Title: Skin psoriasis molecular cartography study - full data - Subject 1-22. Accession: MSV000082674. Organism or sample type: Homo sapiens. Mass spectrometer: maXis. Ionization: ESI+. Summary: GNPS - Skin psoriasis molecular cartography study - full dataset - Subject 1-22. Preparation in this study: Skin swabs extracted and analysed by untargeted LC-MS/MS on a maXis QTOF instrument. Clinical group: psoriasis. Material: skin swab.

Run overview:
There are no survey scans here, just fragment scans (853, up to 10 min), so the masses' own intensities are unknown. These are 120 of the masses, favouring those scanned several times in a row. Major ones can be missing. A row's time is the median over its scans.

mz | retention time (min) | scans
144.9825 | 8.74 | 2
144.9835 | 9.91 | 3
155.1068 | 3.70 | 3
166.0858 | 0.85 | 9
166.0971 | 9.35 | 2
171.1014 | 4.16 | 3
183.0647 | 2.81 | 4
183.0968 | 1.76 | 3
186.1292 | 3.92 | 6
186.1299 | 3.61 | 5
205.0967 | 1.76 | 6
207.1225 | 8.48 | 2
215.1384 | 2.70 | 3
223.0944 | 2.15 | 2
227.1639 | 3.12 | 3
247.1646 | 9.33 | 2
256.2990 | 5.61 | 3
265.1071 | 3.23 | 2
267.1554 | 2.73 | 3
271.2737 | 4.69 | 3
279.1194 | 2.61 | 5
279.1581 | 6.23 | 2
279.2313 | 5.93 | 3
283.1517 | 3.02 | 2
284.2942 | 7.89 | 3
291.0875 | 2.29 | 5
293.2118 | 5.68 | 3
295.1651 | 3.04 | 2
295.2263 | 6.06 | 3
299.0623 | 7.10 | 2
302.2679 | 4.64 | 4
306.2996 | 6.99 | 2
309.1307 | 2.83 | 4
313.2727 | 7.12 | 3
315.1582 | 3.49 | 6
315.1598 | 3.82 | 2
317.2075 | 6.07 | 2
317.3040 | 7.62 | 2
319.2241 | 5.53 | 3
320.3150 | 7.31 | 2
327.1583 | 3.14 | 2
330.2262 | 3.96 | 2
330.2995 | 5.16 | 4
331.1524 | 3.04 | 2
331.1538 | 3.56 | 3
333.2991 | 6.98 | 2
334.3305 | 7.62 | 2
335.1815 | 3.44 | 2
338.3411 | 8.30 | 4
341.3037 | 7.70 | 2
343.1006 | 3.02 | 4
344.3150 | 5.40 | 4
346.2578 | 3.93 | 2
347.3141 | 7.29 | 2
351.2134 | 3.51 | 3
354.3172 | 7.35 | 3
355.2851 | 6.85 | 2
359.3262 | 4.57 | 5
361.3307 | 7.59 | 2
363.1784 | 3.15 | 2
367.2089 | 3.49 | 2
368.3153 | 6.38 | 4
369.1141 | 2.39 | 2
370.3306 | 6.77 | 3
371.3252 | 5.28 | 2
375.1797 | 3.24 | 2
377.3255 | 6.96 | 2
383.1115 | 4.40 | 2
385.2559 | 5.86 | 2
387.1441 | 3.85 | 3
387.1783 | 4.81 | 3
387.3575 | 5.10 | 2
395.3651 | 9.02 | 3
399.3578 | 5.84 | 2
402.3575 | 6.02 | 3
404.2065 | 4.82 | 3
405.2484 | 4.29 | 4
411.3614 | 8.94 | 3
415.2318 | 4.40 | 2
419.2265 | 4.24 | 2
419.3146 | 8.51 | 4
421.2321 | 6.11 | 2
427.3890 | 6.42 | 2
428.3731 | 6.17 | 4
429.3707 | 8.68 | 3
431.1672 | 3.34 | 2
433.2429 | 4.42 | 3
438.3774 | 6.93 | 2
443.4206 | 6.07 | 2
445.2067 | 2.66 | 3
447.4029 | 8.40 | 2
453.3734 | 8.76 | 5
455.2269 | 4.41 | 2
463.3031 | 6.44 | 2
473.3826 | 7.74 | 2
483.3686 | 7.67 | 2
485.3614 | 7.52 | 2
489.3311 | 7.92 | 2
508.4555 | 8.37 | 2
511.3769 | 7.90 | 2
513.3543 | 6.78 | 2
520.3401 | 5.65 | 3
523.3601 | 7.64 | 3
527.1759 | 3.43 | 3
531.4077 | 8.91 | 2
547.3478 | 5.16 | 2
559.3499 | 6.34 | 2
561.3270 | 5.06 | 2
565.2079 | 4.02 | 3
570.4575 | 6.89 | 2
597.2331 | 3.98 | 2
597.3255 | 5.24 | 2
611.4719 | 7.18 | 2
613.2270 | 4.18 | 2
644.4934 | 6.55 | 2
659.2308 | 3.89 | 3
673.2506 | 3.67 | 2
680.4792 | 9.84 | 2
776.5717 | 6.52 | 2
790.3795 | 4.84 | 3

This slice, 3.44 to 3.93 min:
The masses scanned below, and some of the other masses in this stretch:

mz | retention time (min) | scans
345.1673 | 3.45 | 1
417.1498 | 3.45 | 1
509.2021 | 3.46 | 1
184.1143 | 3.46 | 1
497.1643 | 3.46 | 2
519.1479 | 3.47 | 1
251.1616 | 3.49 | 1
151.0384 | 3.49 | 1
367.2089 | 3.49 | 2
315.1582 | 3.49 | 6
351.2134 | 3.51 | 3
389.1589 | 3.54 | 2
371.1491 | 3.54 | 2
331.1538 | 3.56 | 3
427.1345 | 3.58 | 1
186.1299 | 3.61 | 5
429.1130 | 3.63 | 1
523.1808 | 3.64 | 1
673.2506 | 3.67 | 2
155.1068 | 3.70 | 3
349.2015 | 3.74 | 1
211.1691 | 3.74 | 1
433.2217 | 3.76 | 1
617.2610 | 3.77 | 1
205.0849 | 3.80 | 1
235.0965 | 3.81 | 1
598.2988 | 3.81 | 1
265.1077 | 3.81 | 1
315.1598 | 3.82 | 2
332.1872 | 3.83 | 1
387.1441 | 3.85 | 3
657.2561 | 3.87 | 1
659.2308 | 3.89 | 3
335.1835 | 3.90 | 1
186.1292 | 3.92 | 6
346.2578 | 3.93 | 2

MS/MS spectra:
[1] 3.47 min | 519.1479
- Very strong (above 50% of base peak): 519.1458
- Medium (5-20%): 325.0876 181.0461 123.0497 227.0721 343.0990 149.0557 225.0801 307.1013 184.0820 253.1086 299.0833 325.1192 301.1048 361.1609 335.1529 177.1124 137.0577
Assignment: Tentative composition C23H28NaO12+. This ion alone may not settle the call.

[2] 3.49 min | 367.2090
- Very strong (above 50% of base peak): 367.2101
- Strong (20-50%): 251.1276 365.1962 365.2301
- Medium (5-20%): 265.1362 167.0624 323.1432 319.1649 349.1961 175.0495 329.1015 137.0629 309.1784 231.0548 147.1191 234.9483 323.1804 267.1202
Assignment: Tentative composition C18H32NaO6+. This scan alone may not settle the call.

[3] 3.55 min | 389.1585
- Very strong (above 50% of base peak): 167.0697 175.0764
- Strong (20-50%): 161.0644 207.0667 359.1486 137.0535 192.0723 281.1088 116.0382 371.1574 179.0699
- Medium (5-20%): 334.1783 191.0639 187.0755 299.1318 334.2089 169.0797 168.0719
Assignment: Ion formula C21H25O7+; adduct and structure open. This scan alone may not settle the call. Much of the strong signal is not assigned to this ion.

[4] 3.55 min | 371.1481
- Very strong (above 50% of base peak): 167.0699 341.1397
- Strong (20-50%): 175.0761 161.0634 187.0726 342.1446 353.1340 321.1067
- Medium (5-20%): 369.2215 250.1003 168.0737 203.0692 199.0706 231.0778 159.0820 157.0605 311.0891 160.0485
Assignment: Tentative composition C21H23O6+.
Peak assignments: 341.1397: C20H21O5+ (CH2O lost); 311.0891: C18H15O5+ (C3H8O lost); 250.1003: C17H14O2+•; 203.0692: C12H11O3+; 175.0761: C11H11O2+; 167.0699: C9H11O3+

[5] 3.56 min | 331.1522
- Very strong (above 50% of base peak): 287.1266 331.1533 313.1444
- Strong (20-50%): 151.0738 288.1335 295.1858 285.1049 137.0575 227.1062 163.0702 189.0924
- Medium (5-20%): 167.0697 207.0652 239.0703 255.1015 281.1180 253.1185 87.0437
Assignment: Tentatively Tetrahydrosappanone A Trimethyl Ether, COc1ccc2c(c1)OCC(Cc1ccc(OC)c(OC)c1)C2O or a related isomer (C19H22O5, [M+H]+).
Peak assignments: 331.1533: C19H23O5+ (precursor); 313.1444: C19H21O4+ (H2O lost); 288.1335: C17H20O4+•; 287.1266: C17H19O4+ (C2H4O lost); 281.1180: C18H17O3+; 255.1015: C16H15O3+ (C3H8O2 lost); 227.1062: C15H15O2+; 207.0652: C11H11O4+; 167.0697: C9H11O3+; 87.0437: C4H7O2+
Structure candidates for C19H22O5 [M+H]+, most likely first: 43% Tetrahydrosappanone A Trimethyl Ether, COc1ccc2c(c1)OCC(Cc1ccc(OC)c(OC)c1)C2O; 57% other

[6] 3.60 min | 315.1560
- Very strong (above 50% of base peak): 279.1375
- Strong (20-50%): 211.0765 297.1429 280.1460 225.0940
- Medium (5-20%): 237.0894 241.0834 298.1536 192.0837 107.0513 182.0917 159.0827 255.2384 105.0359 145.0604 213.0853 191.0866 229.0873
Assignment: Likely formula C19H22O4 ([M+H]+, ion C19H23O4+). This scan alone may not settle the call.
Peak assignments: 280.1460: C19H20O2+•; 279.1375: C19H19O2+ (2 H2O lost); 237.0894: C16H13O2+; 229.0873: C14H13O3+ (C5H10O lost); 211.0765: C14H11O2+

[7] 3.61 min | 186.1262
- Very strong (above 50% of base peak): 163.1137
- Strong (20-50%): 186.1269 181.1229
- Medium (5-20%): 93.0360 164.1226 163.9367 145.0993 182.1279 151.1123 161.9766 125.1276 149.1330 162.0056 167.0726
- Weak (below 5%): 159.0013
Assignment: Fragments with one fitting formula: 149.1330 C11H17+. Formula: undetermined. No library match.

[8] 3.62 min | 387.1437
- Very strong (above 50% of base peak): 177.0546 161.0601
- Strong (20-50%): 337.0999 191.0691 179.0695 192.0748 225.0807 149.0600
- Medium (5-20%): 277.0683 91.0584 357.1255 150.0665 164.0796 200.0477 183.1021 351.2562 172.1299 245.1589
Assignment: Likely formula C21H22O7 ([M+H]+, ion C21H23O7+). Much of the strong signal is not assigned to this ion.

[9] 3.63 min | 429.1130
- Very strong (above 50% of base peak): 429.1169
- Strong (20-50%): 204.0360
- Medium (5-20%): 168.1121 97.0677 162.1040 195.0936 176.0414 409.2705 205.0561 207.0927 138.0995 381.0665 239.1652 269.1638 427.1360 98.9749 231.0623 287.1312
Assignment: Tentative composition C20H22NaO9+. This scan alone may not settle the call. Much of the strong signal is not assigned to this ion.

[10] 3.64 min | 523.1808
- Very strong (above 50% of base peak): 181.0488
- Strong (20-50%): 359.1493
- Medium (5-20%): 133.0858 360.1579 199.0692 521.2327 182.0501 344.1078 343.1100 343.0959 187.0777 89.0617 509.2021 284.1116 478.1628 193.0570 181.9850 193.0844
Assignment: Tentative composition C25H31O12+.
Peak assignments: 360.1579: C20H24O6+•; 359.1493: C20H23O6+; 343.0959: C22H15O4+; 193.0844: C11H13O3+; 181.0488: C9H9O4+; 133.0858: C6H13O3+

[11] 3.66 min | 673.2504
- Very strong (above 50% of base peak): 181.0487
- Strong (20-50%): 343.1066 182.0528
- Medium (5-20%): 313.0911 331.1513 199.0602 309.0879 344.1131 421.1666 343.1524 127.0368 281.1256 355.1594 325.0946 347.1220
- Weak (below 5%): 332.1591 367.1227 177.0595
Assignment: Likely formula C34H40O14 ([M+H]+, ion C34H41O14+). Class: Tannins.
Peak assignments: 421.1666: C25H25O6+; 367.1227: C14H23O11+; 355.1594: C14H27O10+; 343.1524: C20H23O5+; 331.1513: C19H23O5+; 313.0911: C14H17O8+; 199.0602: C9H11O5+; 181.0487: C9H9O4+

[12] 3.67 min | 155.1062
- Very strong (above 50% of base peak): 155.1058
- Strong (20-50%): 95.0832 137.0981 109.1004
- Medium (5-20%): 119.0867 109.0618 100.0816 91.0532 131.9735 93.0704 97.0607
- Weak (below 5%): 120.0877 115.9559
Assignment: Ion formula C9H15O2+; adduct and structure open. This scan alone may not settle the call.

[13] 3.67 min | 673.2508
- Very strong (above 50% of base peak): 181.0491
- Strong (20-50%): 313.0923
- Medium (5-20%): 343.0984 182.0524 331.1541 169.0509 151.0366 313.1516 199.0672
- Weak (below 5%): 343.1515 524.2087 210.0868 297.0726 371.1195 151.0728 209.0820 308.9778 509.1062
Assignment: Likely formula C34H40O14 ([M+H]+, ion C34H41O14+). Class: Tannins. This scan alone may not settle the call.
Peak assignments: 343.1515: C20H23O5+; 343.0984: C22H15O4+; 331.1541: C19H23O5+; 313.0923: C14H17O8+; 181.0491: C9H9O4+

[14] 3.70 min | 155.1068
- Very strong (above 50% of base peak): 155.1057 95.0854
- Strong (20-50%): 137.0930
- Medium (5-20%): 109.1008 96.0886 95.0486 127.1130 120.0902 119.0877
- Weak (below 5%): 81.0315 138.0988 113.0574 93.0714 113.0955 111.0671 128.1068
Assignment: Likely formula C9H14O2 ([M+H]+, ion C9H15O2+). This scan alone may not settle the call.
Peak assignments: 155.1057: C9H15O2+ (precursor); 113.0955: C7H13O+ (C2H2O lost); 109.1008: C8H13+ (CH2O2 lost); 95.0854: C7H11+ (C2H4O2 lost); 95.0486: C6H7O+ (C3H8O lost)
Structure candidates for C9H14O2 [M+H]+, most likely first: 13% 5-pent-1-enyloxolan-2-one, CCCC=CC1CCC(=O)O1; 4% 5-(3-methylbut-1-enyl)oxolan-2-one, CC(C)C=CC1CCC(=O)O1; 83% other

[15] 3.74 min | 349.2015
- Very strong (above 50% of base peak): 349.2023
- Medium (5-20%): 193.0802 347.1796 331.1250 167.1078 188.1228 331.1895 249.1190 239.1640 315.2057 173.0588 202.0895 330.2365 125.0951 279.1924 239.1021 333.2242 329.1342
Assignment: Tentative composition C20H29O5+. This scan alone may not settle the call.

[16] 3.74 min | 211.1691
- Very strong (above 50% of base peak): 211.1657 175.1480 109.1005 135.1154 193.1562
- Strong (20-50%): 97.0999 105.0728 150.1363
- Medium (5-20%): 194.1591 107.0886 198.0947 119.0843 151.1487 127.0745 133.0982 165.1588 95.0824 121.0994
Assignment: Mass differences fit 2 H2O to 175.1480, C2H4O2 to 151.1487. Fragments with one fitting formula: 151.1487 C11H19+, 97.0999 C7H13+. Formula: undetermined. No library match.

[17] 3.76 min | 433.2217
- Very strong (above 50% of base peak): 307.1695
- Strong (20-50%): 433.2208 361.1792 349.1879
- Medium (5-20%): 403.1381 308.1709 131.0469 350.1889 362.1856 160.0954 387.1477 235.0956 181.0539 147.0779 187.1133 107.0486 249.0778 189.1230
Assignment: Likely formula C24H32O7 ([M+H]+, ion C24H33O7+). This scan alone may not settle the call.
Peak assignments: 433.2208: C24H33O7+ (precursor); 362.1856: C24H26O3+•; 361.1792: C24H25O3+; 307.1695: C21H23O2+; 235.0956: C13H15O4+; 107.0486: C7H7O+

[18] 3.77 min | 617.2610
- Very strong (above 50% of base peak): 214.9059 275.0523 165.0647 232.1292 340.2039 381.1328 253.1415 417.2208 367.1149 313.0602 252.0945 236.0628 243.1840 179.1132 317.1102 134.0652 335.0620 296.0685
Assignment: Tentative composition C30H42NaO12+. This scan alone may not settle the call.
Peak assignments: 381.1328: C20H22NaO6+; 367.1149: C19H20NaO6+; 340.2039: C22H28O3+•; 335.0620: C12H15O11+; 296.0685: C17H12O5+•; 275.0523: C12H12NaO6+; 252.0945: C20H12+•

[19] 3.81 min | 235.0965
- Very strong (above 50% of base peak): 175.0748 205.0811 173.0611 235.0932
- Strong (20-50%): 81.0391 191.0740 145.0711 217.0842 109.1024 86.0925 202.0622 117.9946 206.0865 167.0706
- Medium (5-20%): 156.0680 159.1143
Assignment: Ion formula C13H15O4+; adduct and structure open.

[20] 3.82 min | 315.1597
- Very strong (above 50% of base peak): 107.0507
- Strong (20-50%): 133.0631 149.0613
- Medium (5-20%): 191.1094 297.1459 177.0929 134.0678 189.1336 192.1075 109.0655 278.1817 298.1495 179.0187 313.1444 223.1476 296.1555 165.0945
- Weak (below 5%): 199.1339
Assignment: Ion formula C19H23O4+; adduct and structure open. This scan alone may not settle the call. Much of the strong signal is not assigned to this ion.

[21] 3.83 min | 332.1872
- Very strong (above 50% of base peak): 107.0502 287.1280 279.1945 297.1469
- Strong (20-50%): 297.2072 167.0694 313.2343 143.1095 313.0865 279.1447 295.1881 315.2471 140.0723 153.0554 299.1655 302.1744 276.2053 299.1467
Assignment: Mass differences fit C2H7N to 287.1280. Fragments with one fitting formula: 107.0502 C7H7O+. Formula: undetermined. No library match.

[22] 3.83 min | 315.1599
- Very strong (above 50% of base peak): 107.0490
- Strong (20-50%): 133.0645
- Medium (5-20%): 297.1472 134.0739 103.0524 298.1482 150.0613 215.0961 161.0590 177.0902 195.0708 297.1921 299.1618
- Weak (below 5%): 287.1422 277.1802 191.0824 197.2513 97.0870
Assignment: Likely formula C19H22O4 ([M+H]+, ion C19H23O4+).
Peak assignments: 297.1472: C19H21O3+ (H2O lost); 177.0902: C11H13O2+; 161.0590: C10H9O2+; 133.0645: C9H9O+; 107.0490: C7H7O+

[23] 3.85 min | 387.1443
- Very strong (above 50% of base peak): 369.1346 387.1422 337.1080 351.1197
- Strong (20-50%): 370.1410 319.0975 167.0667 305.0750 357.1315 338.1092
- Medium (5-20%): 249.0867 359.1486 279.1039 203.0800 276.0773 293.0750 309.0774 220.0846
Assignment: Likely formula C21H22O7 ([M+H]+, ion C21H23O7+).
Peak assignments: 387.1422: C21H23O7+ (precursor); 370.1410: C21H22O6+•; 369.1346: C21H21O6+ (H2O lost); 359.1486: C20H23O6+ (CO lost); 357.1315: C20H21O6+ (CH2O lost); 351.1197: C21H19O5+ (2 H2O lost); 337.1080: C20H17O5+; 319.0975: C20H15O4+; 309.0774: C18H13O5+; 276.0773: C18H12O3+•
Structure candidates for C21H22O7 [M+H]+, most likely first: 35% COc1cc(C2Oc3c(OC)cc(C=CC=O)cc3C2CO)cc(OC)c1O; 65% other

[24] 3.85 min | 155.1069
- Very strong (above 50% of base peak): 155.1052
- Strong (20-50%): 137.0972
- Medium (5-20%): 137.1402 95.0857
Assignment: Likely formula C9H14O2 ([M+H]+, ion C9H15O2+).
Peak assignments: 155.1052: C9H15O2+ (precursor); 137.0972: C9H13O+ (H2O lost); 95.0857: C7H11+ (C2H4O2 lost)
Structure candidates for C9H14O2 [M+H]+, most likely first: 14% Levodione, CC1CC(=O)CC(C)(C)C1=O; 5% 5-acetyl-2,2-dimethylcyclopentan-1-one, CC(=O)C1CCC(C)(C)C1=O; 5% 4,6,6-trimethyl-3-methylideneoxan-2-one, C=C1C(=O)OC(C)(C)CC1C; 76% other

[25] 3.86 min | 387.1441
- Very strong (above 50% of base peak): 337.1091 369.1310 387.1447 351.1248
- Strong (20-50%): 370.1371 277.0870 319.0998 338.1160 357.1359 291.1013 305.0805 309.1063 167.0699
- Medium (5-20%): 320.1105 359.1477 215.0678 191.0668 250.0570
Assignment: Likely formula C21H22O7 ([M+H]+, ion C21H23O7+).
Peak assignments: 387.1447: C21H23O7+ (precursor); 369.1310: C21H21O6+ (H2O lost); 359.1477: C20H23O6+ (CO lost); 351.1248: C21H19O5+ (2 H2O lost); 338.1160: C20H18O5+•; 337.1091: C20H17O5+; 305.0805: C19H13O4+; 291.1013: C19H15O3+; 277.0870: C18H13O3+; 167.0699: C9H11O3+

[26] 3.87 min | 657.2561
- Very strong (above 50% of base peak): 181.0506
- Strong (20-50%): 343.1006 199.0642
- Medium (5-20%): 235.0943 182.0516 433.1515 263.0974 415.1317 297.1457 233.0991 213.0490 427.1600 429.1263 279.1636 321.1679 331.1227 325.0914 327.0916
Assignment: Tentative composition C34H41O13+. This scan alone may not settle the call.
Peak assignments: 433.1515: C22H25O9+; 427.1600: C20H27O10+; 343.1006: C15H19O9+; 331.1227: C11H23O11+; 327.0916: C11H19O11+; 325.0914: C15H17O8+; 321.1679: C18H25O5+; 181.0506: C9H9O4+

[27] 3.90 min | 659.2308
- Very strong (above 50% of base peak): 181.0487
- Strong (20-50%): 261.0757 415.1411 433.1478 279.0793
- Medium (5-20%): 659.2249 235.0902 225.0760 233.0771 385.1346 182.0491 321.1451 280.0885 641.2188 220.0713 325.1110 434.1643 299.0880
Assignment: Mass differences fit H2O to 641.2188. Candidate ion formulas, none certain: C35H33F2N4O7+ 0.18. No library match.

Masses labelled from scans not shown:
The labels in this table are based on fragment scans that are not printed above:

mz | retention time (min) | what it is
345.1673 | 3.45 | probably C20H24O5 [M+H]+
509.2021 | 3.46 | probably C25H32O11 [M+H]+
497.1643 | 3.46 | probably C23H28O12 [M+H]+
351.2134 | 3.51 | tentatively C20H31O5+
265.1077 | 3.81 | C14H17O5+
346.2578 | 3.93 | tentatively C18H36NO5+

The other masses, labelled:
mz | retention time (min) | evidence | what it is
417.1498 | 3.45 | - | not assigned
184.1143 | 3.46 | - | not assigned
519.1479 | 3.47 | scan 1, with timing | probably [M+Na]+ of the molecule that gives 497.1643 (C23H28O12)
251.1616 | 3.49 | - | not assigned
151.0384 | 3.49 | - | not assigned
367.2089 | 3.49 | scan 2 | tentatively C18H32NaO6+
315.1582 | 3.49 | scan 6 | probably C19H22O4 [M+H]+
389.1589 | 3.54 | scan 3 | probably C21H25O7+ (the spectrum may be mixed)
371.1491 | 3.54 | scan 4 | tentatively C21H23O6+
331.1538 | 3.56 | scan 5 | tentatively Tetrahydrosappanone A Trimethyl Ether or an isomer, C19H22O5 [M+H]+
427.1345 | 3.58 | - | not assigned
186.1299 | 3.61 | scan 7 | not assigned
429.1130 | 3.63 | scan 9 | tentatively C20H22NaO9+ (the spectrum may be mixed)
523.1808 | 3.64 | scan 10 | tentatively C25H31O12+
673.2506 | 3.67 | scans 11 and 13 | probably C34H40O14 [M+H]+
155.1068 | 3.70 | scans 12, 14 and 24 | probably C9H14O2 [M+H]+
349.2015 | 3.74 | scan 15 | tentatively C20H29O5+
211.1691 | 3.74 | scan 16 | not assigned
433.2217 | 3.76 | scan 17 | probably C24H32O7 [M+H]+
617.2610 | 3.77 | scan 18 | tentatively C30H42NaO12+
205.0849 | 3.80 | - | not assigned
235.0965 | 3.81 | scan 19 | probably C13H15O4+
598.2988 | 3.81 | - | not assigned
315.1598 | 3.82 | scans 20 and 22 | probably C19H22O4 [M+H]+
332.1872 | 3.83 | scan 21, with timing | probably [M+NH4]+ of the molecule that gives 315.1598 (C19H22O4)
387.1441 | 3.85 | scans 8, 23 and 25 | probably C21H22O7 [M+H]+ (the spectrum may be mixed)
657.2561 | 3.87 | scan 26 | tentatively C34H41O13+
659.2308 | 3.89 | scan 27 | not assigned
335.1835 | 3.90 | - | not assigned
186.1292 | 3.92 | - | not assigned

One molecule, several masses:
- At 3.46 min, 2 masses probably come from one molecule, C23H28O12: 497.1643 [M+H]+ and 519.1479 [M+Na]+.
- At 3.82 min, 2 masses probably come from one molecule, C19H22O4: 315.1598 [M+H]+ and 332.1872 [M+NH4]+.